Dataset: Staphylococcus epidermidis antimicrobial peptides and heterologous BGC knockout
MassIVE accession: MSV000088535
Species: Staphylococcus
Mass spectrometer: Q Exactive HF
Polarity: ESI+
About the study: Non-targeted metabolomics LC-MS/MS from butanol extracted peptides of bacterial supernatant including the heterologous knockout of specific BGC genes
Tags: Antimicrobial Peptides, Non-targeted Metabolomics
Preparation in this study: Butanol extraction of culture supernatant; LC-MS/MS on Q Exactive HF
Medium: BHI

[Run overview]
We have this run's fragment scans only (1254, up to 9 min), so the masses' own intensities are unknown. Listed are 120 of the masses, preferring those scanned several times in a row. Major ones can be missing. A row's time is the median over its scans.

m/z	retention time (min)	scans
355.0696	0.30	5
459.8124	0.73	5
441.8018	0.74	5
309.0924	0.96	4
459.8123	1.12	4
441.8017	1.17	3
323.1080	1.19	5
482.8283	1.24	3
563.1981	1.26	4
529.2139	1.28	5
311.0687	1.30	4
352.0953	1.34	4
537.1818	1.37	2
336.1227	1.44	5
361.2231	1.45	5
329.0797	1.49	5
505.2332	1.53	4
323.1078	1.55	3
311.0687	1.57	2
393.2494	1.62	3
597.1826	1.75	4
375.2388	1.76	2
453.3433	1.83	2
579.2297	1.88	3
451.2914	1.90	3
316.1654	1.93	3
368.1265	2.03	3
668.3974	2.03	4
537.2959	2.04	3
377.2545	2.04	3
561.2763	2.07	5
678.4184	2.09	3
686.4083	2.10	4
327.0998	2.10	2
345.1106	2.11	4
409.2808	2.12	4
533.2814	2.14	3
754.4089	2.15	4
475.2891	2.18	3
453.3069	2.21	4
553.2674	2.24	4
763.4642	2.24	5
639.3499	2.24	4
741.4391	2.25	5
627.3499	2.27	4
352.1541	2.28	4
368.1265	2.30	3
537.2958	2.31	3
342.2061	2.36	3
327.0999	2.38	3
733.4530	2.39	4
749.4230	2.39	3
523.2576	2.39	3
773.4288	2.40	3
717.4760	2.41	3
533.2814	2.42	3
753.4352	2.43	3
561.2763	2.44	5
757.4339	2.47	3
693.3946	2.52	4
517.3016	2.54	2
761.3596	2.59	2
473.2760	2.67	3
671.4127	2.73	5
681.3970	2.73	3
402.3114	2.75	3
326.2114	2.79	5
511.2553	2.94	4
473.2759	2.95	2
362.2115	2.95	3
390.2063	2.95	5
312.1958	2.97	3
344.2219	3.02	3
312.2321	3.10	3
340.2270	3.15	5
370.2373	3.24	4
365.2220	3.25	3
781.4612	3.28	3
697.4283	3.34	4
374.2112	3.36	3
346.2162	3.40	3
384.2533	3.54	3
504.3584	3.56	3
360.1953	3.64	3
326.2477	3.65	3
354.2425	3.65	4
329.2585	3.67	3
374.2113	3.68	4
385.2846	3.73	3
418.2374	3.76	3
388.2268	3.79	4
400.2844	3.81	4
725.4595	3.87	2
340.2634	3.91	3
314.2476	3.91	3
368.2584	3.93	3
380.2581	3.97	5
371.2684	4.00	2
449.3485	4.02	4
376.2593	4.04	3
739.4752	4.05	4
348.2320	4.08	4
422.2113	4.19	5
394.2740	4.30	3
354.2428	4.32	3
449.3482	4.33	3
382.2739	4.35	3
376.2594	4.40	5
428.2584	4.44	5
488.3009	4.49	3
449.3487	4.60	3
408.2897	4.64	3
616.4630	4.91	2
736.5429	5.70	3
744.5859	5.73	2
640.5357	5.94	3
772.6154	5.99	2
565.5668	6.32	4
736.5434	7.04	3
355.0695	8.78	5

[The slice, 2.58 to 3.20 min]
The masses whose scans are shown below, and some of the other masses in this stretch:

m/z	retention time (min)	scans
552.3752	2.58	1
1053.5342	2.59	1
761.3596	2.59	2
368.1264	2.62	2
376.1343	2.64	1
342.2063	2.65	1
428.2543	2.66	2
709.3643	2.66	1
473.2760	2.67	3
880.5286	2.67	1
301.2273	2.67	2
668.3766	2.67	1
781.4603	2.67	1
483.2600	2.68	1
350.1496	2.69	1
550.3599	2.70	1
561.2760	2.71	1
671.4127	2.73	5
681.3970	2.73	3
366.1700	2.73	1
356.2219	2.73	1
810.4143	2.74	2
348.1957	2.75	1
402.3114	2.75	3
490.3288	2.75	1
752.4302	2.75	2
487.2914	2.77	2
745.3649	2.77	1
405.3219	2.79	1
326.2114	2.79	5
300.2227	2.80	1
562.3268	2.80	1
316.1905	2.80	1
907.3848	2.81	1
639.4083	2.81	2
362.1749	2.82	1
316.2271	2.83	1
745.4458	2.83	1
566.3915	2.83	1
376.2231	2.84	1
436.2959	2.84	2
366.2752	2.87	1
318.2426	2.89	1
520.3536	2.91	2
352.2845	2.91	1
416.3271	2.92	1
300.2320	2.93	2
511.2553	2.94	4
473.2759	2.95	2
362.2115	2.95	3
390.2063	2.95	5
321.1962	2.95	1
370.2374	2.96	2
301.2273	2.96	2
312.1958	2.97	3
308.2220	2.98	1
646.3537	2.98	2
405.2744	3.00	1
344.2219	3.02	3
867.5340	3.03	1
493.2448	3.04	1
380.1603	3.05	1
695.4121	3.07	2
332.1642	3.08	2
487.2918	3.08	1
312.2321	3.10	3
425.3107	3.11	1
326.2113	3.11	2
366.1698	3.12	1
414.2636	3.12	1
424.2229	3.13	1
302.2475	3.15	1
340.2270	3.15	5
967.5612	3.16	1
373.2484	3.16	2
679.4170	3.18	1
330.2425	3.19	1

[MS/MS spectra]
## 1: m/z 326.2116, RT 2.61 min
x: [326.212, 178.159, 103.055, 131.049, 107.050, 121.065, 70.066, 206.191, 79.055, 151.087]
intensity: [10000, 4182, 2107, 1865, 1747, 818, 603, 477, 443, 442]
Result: Composition C21H28NO2+; not identified further. (p = 0.99). Class: Phenylpropanoic acids.
Peak formulas, by exact mass:
  m/z 326.212 precursor
  m/z 206.191 C14H24N+
  m/z 178.159 C12H20N+
  m/z 131.049 C9H7O+
  m/z 121.065 C8H9O+
  m/z 107.050 C7H7O+
  m/z 103.055 C8H7+
  m/z 79.055 C6H7+
  m/z 70.066 C4H8N+

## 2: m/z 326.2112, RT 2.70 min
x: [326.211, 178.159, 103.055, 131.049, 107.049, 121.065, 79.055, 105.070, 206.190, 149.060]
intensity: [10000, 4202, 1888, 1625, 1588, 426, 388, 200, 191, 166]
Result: Composition C21H28NO2+; not identified further. (p = 0.99). Class: Phenylpropanoic acids.
Peak formulas, by exact mass:
  m/z 326.211 precursor
  m/z 206.190 C14H24N+
  m/z 178.159 C12H20N+
  m/z 131.049 C9H7O+
  m/z 121.065 C8H9O+
  m/z 107.049 C7H7O+
  m/z 105.070 C8H9+
  m/z 103.055 C8H7+
  m/z 79.055 C6H7+

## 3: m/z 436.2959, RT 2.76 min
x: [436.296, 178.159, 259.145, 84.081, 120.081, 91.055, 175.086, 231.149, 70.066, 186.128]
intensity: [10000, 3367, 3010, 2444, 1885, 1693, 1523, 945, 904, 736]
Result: Tentative composition C27H38N3O2+. (p = 0.64).
Peak formulas, by exact mass:
  m/z 436.296 precursor
  m/z 259.145 C15H19N2O2+
  m/z 231.149 C14H19N2O+
  m/z 186.128 C13H16N+
  m/z 178.159 C12H20N+
  m/z 175.086 C10H11N2O+
  m/z 120.081 C8H10N+
  m/z 91.055 C7H7+
  m/z 84.081 C5H10N+
  m/z 70.066 C4H8N+

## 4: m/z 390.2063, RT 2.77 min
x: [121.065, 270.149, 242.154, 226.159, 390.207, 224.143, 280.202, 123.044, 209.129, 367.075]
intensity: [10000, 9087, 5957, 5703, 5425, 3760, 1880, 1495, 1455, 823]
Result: Tentative composition C25H28NO3+. A better scan would help confirm this. (p = 0.77).
Peak formulas, by exact mass:
  m/z 390.207 precursor
  m/z 270.149 C17H20NO2+
  m/z 242.154 C16H20NO+
  m/z 226.159 C16H20N+
  m/z 224.143 C16H18N+
  m/z 123.044 C7H7O2+
  m/z 121.065 C8H9O+

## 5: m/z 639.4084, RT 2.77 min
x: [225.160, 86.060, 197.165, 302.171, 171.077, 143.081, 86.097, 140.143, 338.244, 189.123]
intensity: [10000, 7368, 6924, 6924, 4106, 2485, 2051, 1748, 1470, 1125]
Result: Low-mass fragments fit 171.077 C7H11N2O3+, 140.143 C9H18N+, 86.097 C5H12N+, 86.060 C4H8NO+. Commonly read as 86.097 (leucine or isoleucine immonium), though other structures fit.

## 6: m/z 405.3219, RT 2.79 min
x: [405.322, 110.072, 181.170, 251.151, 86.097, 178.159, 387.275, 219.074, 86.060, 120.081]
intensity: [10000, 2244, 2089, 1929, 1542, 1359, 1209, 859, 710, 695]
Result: Low-mass fragments fit 120.081 C8H10N+, 110.072 C5H8N3+, 86.097 C5H12N+, 86.060 C4H8NO+. Commonly read as 120.081 (phenylalanine immonium), 110.072 (histidine immonium), 86.097 (leucine or isoleucine immonium), though other structures fit.

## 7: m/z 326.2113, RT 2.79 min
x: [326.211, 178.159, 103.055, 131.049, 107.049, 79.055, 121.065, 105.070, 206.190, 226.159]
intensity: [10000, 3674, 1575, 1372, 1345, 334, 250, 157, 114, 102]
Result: Composition C21H28NO2+; not identified further. (p = 0.99). Class: Phenylpropanoic acids.
Peak formulas, by exact mass:
  m/z 326.211 precursor
  m/z 178.159 C12H20N+
  m/z 131.049 C9H7O+
  m/z 121.065 C8H9O+
  m/z 107.049 C7H7O+
  m/z 105.070 C8H9+
  m/z 103.055 C8H7+
  m/z 79.055 C6H7+

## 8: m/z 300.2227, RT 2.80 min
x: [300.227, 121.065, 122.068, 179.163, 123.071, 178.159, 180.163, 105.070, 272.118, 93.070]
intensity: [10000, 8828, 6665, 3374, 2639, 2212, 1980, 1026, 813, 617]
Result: Low-mass fragments fit 93.070 C7H9+.

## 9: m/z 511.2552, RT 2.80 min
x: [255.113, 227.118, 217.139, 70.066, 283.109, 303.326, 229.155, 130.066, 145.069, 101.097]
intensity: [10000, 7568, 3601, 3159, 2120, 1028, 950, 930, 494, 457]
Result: C27H35N4O6+; most likely C27H34N4O6 as [M+H]+. No structure assigned. (p = 0.93).
Peak formulas, by exact mass:
  m/z 283.109 C16H15N2O3+
  m/z 255.113 C15H15N2O2+
  m/z 229.155 C11H21N2O3+
  m/z 227.118 C14H15N2O+
  m/z 130.066 C9H8N+
  m/z 101.097 C6H13O+
  m/z 70.066 C4H8N+

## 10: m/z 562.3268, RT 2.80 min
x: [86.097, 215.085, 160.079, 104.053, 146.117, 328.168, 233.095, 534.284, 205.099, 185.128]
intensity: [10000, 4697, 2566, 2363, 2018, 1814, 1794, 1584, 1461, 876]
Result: Low-mass fragments fit 146.117 C7H16NO2+, 86.097 C5H12N+. Commonly read as 86.097 (leucine or isoleucine immonium), though other structures fit.

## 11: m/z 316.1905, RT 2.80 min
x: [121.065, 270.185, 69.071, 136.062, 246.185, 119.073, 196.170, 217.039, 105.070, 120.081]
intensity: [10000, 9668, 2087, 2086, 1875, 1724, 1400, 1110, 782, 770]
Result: C19H26NO3+; most likely C19H25NO3 as [M+H]+. No structure assigned. (p = 0.83).
Peak formulas, by exact mass:
  m/z 270.185 C18H24NO+
  m/z 246.185 C16H24NO+
  m/z 196.170 C12H22NO+
  m/z 121.065 C8H9O+
  m/z 120.081 C8H10N+
  m/z 119.073 C8H9N+•
  m/z 105.070 C8H9+
  m/z 69.071 C5H9+

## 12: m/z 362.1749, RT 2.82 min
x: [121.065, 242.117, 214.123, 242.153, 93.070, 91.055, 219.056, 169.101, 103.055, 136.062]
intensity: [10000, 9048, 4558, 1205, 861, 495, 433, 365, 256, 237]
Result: Composition C23H24NO3+; not identified further. (p = 0.97).
Peak formulas, by exact mass:
  m/z 242.117 C15H16NO2+
  m/z 214.123 C14H16NO+
  m/z 121.065 C8H9O+
  m/z 93.070 C7H9+
  m/z 91.055 C7H7+

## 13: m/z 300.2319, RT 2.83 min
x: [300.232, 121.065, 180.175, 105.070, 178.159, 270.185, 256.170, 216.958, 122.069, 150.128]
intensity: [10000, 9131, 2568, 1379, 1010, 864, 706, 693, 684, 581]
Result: Composition C20H30NO+; not identified further. (p = 0.99).
Peak formulas, by exact mass:
  m/z 300.232 precursor
  m/z 270.185 C18H24NO+
  m/z 256.170 C17H22NO+
  m/z 180.175 C12H22N+
  m/z 178.159 C12H20N+
  m/z 150.128 C10H16N+
  m/z 121.065 C8H9O+
  m/z 105.070 C8H9+

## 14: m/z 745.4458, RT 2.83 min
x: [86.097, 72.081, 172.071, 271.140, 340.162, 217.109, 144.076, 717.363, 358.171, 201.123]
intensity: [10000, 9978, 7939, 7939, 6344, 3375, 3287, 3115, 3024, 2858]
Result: Low-mass fragments fit 86.097 C5H12N+, 72.081 C4H10N+. Commonly read as 86.097 (leucine or isoleucine immonium), though other structures fit.

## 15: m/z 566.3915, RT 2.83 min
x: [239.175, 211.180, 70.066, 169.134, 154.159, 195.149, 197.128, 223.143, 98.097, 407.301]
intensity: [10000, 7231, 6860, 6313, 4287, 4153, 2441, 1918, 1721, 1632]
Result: Low-mass fragments fit 169.134 C9H17N2O+, 154.159 C10H20N+, 98.097 C6H12N+, 70.066 C4H8N+. Commonly read as 70.066 (proline immonium), though other structures fit.

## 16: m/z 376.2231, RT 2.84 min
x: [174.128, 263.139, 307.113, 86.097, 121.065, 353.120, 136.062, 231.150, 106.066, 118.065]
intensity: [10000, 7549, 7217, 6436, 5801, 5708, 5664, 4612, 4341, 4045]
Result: Tentative composition C20H30N3O4+. (p = 0.61).
Peak formulas, by exact mass:
  m/z 263.139 C14H19N2O3+
  m/z 231.150 C14H19N2O+
  m/z 174.128 C12H16N+
  m/z 136.062 C4H10NO4+
  m/z 121.065 C8H9O+
  m/z 118.065 C8H8N+
  m/z 106.066 C7H8N+
  m/z 86.097 C5H12N+
Ranked candidates for C20H29N3O4 [M+H]+:
  CC(C)CC(N)C(=O)N1CCC(C(=O)NC(C(=O)O)c2ccccc2)CC1: 0.20
  Leu-Pro-Phe, CC(C)CC(N)C(=O)N1CCCC1C(=O)NC(Cc1ccccc1)C(=O)O: 0.06
  Ile-Phe-Pro, CCC(C)C(N)C(=O)NC(Cc1ccccc1)C(=O)N1CCCC1C(=O)O: 0.06
  Leu-Phe-Pro, CC(C)CC(N)C(=O)NC(Cc1ccccc1)C(=O)N1CCCC1C(=O)O: 0.05
  none of these: 0.63

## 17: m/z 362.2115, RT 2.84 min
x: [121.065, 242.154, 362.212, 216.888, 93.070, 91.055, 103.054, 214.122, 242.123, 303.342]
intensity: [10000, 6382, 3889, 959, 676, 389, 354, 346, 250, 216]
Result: Composition C24H28NO2+; not identified further. (p = 0.99).
Peak formulas, by exact mass:
  m/z 362.212 precursor
  m/z 242.154 C16H20NO+
  m/z 121.065 C8H9O+
  m/z 93.070 C7H9+

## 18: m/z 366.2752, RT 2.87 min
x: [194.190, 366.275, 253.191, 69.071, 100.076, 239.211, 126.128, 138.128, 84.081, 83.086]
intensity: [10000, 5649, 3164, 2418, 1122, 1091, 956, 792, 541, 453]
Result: Tentative composition C20H36N3O3+. (p = 0.72).
Peak formulas, by exact mass:
  m/z 366.275 precursor
  m/z 253.191 C14H25N2O2+
  m/z 194.190 C13H24N+
  m/z 138.128 C9H16N+
  m/z 126.128 C8H16N+
  m/z 100.076 C5H10NO+
  m/z 84.081 C5H10N+
  m/z 83.086 C6H11+
  m/z 69.071 C5H9+

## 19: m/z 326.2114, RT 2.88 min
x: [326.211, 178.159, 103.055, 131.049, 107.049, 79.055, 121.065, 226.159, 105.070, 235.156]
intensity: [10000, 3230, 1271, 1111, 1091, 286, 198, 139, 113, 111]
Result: Composition C21H28NO2+; not identified further. (p = 0.99). Class: Phenylpropanoic acids.
Peak formulas, by exact mass:
  m/z 326.211 precursor
  m/z 226.159 C16H20N+
  m/z 178.159 C12H20N+
  m/z 131.049 C9H7O+
  m/z 121.065 C8H9O+
  m/z 107.049 C7H7O+
  m/z 103.055 C8H7+
  m/z 79.055 C6H7+

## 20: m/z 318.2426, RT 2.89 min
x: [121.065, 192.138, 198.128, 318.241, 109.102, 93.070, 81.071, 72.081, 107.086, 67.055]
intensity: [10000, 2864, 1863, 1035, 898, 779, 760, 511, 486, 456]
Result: C20H32NO2+; most likely C20H31NO2 as [M+H]+. No structure assigned. (p = 0.83).
Peak formulas, by exact mass:
  m/z 318.241 precursor
  m/z 192.138 C12H18NO+
  m/z 121.065 C8H9O+
  m/z 109.102 C8H13+
  m/z 107.086 C8H11+
  m/z 93.070 C7H9+
  m/z 81.071 C6H9+
  m/z 72.081 C4H10N+
  m/z 67.055 C5H7+

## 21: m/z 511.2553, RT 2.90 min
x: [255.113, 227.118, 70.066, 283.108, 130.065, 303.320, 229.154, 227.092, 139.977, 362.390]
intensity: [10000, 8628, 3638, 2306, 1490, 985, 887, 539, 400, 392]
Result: C27H35N4O6+; most likely C27H34N4O6 as [M+H]+. No structure assigned. (p = 0.94).
Peak formulas, by exact mass:
  m/z 283.108 C16H15N2O3+
  m/z 255.113 C15H15N2O2+
  m/z 227.118 C14H15N2O+
  m/z 130.065 C9H8N+
  m/z 70.066 C4H8N+

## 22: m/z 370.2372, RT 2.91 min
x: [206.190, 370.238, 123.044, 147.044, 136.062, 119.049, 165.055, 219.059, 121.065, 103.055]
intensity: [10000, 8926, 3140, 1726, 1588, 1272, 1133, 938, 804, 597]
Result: Composition C23H32NO3+; not identified further. (p = 0.99).
Peak formulas, by exact mass:
  m/z 370.238 precursor
  m/z 206.190 C14H24N+
  m/z 165.055 C9H9O3+
  m/z 147.044 C9H7O2+
  m/z 123.044 C7H7O2+
  m/z 121.065 C8H9O+
  m/z 119.049 C8H7O+
  m/z 103.055 C8H7+

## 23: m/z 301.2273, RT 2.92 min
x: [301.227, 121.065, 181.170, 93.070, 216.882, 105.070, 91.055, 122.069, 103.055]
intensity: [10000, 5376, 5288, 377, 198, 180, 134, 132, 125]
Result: Tentative composition C19H29N2O+. (p = 0.80).
Peak formulas, by exact mass:
  m/z 301.227 precursor
  m/z 181.170 C11H21N2+
  m/z 121.065 C8H9O+
  m/z 93.070 C7H9+

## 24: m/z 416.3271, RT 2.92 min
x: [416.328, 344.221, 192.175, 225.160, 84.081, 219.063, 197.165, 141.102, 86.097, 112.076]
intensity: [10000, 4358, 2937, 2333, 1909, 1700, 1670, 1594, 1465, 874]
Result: Low-mass fragments fit 112.076 C6H10NO+, 86.097 C5H12N+, 84.081 C5H10N+. Commonly read as 86.097 (leucine or isoleucine immonium), 84.081 (lysine or pipecolate immonium), though other structures fit.

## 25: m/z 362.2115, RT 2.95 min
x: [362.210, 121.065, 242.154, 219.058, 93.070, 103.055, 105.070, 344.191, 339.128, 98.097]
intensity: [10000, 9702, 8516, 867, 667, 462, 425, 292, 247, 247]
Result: Composition C24H28NO2+; not identified further. (p = 0.99).
Peak formulas, by exact mass:
  m/z 362.210 precursor
  m/z 242.154 C16H20NO+
  m/z 121.065 C8H9O+
  m/z 105.070 C8H9+
  m/z 103.055 C8H7+
  m/z 93.070 C7H9+

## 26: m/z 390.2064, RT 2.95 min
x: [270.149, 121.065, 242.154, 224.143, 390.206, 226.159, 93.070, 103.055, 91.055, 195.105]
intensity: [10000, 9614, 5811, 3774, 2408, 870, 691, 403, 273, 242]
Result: Tentative composition C25H28NO3+. A better scan would help confirm this. (p = 0.77).
Peak formulas, by exact mass:
  m/z 390.206 precursor
  m/z 270.149 C17H20NO2+
  m/z 242.154 C16H20NO+
  m/z 226.159 C16H20N+
  m/z 224.143 C16H18N+
  m/z 121.065 C8H9O+
  m/z 103.055 C8H7+
  m/z 93.070 C7H9+

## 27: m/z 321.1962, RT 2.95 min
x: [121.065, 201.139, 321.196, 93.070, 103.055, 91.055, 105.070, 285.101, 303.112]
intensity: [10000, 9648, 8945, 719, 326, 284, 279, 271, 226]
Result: Composition C21H25N2O+; not identified further. (p = 0.99).
Peak formulas, by exact mass:
  m/z 321.196 precursor
  m/z 201.139 C13H17N2+
  m/z 121.065 C8H9O+
  m/z 93.070 C7H9+

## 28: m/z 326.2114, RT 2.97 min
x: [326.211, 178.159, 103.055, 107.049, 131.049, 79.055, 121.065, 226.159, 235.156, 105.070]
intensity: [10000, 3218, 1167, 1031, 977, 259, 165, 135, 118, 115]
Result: Composition C21H28NO2+; not identified further. (p = 0.99). Class: Phenylpropanoic acids.
Peak formulas, by exact mass:
  m/z 326.211 precursor
  m/z 226.159 C16H20N+
  m/z 178.159 C12H20N+
  m/z 131.049 C9H7O+
  m/z 121.065 C8H9O+
  m/z 107.049 C7H7O+
  m/z 103.055 C8H7+
  m/z 79.055 C6H7+

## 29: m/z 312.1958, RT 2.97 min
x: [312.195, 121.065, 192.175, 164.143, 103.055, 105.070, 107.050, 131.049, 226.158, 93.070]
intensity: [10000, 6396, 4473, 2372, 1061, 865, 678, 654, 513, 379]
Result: C20H26NO2+; most likely C20H25NO2 as [M+H]+. No structure assigned. (p = 0.74).
Peak formulas, by exact mass:
  m/z 312.195 precursor
  m/z 192.175 C13H22N+
  m/z 164.143 C11H18N+
  m/z 131.049 C9H7O+
  m/z 121.065 C8H9O+
  m/z 107.050 C7H7O+
  m/z 105.070 C8H9+
  m/z 103.055 C8H7+
  m/z 93.070 C7H9+

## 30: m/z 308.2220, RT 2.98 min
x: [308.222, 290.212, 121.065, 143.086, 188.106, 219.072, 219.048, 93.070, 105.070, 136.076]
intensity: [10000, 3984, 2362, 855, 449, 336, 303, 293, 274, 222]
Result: C18H30NO3+; most likely C18H29NO3 as [M+H]+. No structure assigned. (p = 0.99).
Peak formulas, by exact mass:
  m/z 308.222 precursor
  m/z 290.212 C18H28NO2+
  m/z 143.086 C11H11+
  m/z 136.076 C8H10NO+
  m/z 121.065 C8H9O+
  m/z 105.070 C8H9+
  m/z 93.070 C7H9+
Ranked candidates for C18H29NO3 [M+H]+:
  10-hydroxy-N-[2-(4-hydroxyphenyl)ethyl]decanamide, O=C(CCCCCCCCCO)NCCc1ccc(O)cc1: 0.19
  3-hydroxydecanoyl tyramine, CCCCCCCC(O)CC(=O)NCCc1ccc(O)cc1 (in silico): 0.11
  4-hydroxy-N-[2-(4-hydroxyphenyl)ethyl]decanamide, CCCCCCC(O)CCC(=O)NCCc1ccc(O)cc1 (in silico): 0.03
  none of these: 0.67

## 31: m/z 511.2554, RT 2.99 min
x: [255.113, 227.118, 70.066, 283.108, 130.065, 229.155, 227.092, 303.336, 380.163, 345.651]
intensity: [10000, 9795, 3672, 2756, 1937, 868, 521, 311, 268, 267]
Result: C27H35N4O6+; most likely C27H34N4O6 as [M+H]+. No structure assigned. (p = 0.95).
Peak formulas, by exact mass:
  m/z 283.108 C16H15N2O3+
  m/z 255.113 C15H15N2O2+
  m/z 229.155 C11H21N2O3+
  m/z 227.118 C14H15N2O+
  m/z 227.092 C11H15O5+
  m/z 130.065 C9H8N+
  m/z 70.066 C4H8N+

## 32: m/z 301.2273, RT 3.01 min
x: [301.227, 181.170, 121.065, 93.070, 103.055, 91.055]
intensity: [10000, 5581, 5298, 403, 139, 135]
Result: C19H29N2O+; most likely C19H28N2O as [M+H]+. No structure assigned. (p = 0.78).
Peak formulas, by exact mass:
  m/z 301.227 precursor
  m/z 181.170 C11H21N2+
  m/z 121.065 C8H9O+
  m/z 93.070 C7H9+

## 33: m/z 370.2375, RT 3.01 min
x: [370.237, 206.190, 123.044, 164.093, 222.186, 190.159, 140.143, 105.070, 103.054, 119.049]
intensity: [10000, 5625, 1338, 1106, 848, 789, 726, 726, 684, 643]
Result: Composition C23H32NO3+; not identified further. (p = 0.99).
Peak formulas, by exact mass:
  m/z 370.237 precursor
  m/z 222.186 C14H24NO+
  m/z 206.190 C14H24N+
  m/z 190.159 C13H20N+
  m/z 140.143 C9H18N+
  m/z 123.044 C7H7O2+
  m/z 119.049 C8H7O+
  m/z 105.070 C8H9+
  m/z 103.054 C8H7+

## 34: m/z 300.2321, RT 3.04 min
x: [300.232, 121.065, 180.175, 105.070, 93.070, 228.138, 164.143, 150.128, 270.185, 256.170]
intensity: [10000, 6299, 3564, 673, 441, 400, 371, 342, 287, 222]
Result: Composition C20H30NO+; not identified further. (p = 0.99).
Peak formulas, by exact mass:
  m/z 300.232 precursor
  m/z 270.185 C18H24NO+
  m/z 228.138 C15H18NO+
  m/z 180.175 C12H22N+
  m/z 164.143 C11H18N+
  m/z 150.128 C10H16N+
  m/z 121.065 C8H9O+
  m/z 105.070 C8H9+
  m/z 93.070 C7H9+

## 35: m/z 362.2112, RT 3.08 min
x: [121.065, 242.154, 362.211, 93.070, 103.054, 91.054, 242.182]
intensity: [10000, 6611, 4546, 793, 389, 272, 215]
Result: Composition C24H28NO2+; not identified further. (p = 0.99).
Peak formulas, by exact mass:
  m/z 362.211 precursor
  m/z 242.154 C16H20NO+
  m/z 121.065 C8H9O+
  m/z 93.070 C7H9+

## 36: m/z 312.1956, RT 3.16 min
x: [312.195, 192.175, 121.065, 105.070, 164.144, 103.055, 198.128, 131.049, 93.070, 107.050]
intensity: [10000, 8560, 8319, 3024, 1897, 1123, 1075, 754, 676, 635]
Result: Ranked ion formulas (unconfirmed): C20H26NO2+, score 0.90. Top candidate: [M+H]+ of C20H25NO2. Assuming C20H26NO2+: assigned product ions: 198.128 C14H16N+, 192.175 C13H22N+, 164.144 C11H18N+, 131.049 C9H7O+, 121.065 C8H9O+, 107.050 C7H7O+, 105.070 C8H9+, 103.055 C8H7+, 93.070 C7H9+.

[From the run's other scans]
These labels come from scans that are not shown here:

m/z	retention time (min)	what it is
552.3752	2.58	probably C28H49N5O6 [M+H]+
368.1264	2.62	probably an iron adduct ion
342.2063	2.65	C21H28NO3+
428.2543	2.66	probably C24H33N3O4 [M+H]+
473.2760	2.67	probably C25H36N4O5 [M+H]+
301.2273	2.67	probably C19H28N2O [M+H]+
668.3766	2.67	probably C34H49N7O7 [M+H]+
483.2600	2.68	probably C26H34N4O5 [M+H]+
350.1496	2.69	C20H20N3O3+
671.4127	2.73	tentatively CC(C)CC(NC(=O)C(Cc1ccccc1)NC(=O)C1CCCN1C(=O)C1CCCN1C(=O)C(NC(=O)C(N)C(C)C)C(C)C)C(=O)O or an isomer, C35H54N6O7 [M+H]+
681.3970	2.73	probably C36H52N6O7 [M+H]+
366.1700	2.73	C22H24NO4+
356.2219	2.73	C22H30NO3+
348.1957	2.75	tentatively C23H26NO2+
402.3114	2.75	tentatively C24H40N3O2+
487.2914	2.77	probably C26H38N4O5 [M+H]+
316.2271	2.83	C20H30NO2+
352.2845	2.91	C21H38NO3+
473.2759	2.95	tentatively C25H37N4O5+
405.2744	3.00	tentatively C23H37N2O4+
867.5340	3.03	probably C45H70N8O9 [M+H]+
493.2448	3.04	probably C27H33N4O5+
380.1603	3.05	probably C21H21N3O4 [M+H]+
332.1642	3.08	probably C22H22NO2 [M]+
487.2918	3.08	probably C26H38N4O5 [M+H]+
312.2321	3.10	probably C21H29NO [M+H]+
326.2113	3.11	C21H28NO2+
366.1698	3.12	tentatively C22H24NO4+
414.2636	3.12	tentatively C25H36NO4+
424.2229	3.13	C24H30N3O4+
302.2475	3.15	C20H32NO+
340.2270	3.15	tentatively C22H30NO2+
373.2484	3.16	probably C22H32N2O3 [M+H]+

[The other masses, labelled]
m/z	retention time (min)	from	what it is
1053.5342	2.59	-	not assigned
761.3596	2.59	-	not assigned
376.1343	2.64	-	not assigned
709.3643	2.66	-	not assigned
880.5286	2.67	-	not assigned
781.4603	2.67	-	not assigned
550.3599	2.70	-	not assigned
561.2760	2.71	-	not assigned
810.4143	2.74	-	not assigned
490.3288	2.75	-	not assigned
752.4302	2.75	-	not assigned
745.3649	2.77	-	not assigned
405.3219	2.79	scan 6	not assigned
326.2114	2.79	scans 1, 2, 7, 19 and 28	C21H28NO2+
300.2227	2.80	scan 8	not assigned
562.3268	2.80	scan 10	not assigned
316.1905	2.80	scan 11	probably C19H25NO3 [M+H]+
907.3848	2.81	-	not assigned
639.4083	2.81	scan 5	not assigned
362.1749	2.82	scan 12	C23H24NO3+
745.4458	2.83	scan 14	not assigned
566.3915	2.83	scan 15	not assigned
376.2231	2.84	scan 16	tentatively C20H30N3O4+
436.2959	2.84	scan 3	tentatively C27H38N3O2+
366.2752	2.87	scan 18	tentatively C20H36N3O3+
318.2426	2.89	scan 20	probably C20H31NO2 [M+H]+
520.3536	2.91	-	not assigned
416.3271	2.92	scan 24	not assigned
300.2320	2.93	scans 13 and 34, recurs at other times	C20H30NO+ (perhaps background, or a peak's tail)
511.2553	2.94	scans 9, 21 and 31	probably C27H34N4O6 [M+H]+
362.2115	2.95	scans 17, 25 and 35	C24H28NO2+
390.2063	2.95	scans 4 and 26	tentatively C25H28NO3+
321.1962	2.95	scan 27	C21H25N2O+
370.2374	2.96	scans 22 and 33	C23H32NO3+
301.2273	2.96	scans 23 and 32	probably C19H28N2O [M+H]+
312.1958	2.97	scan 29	probably C20H25NO2 [M+H]+
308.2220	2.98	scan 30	probably C18H29NO3 [M+H]+
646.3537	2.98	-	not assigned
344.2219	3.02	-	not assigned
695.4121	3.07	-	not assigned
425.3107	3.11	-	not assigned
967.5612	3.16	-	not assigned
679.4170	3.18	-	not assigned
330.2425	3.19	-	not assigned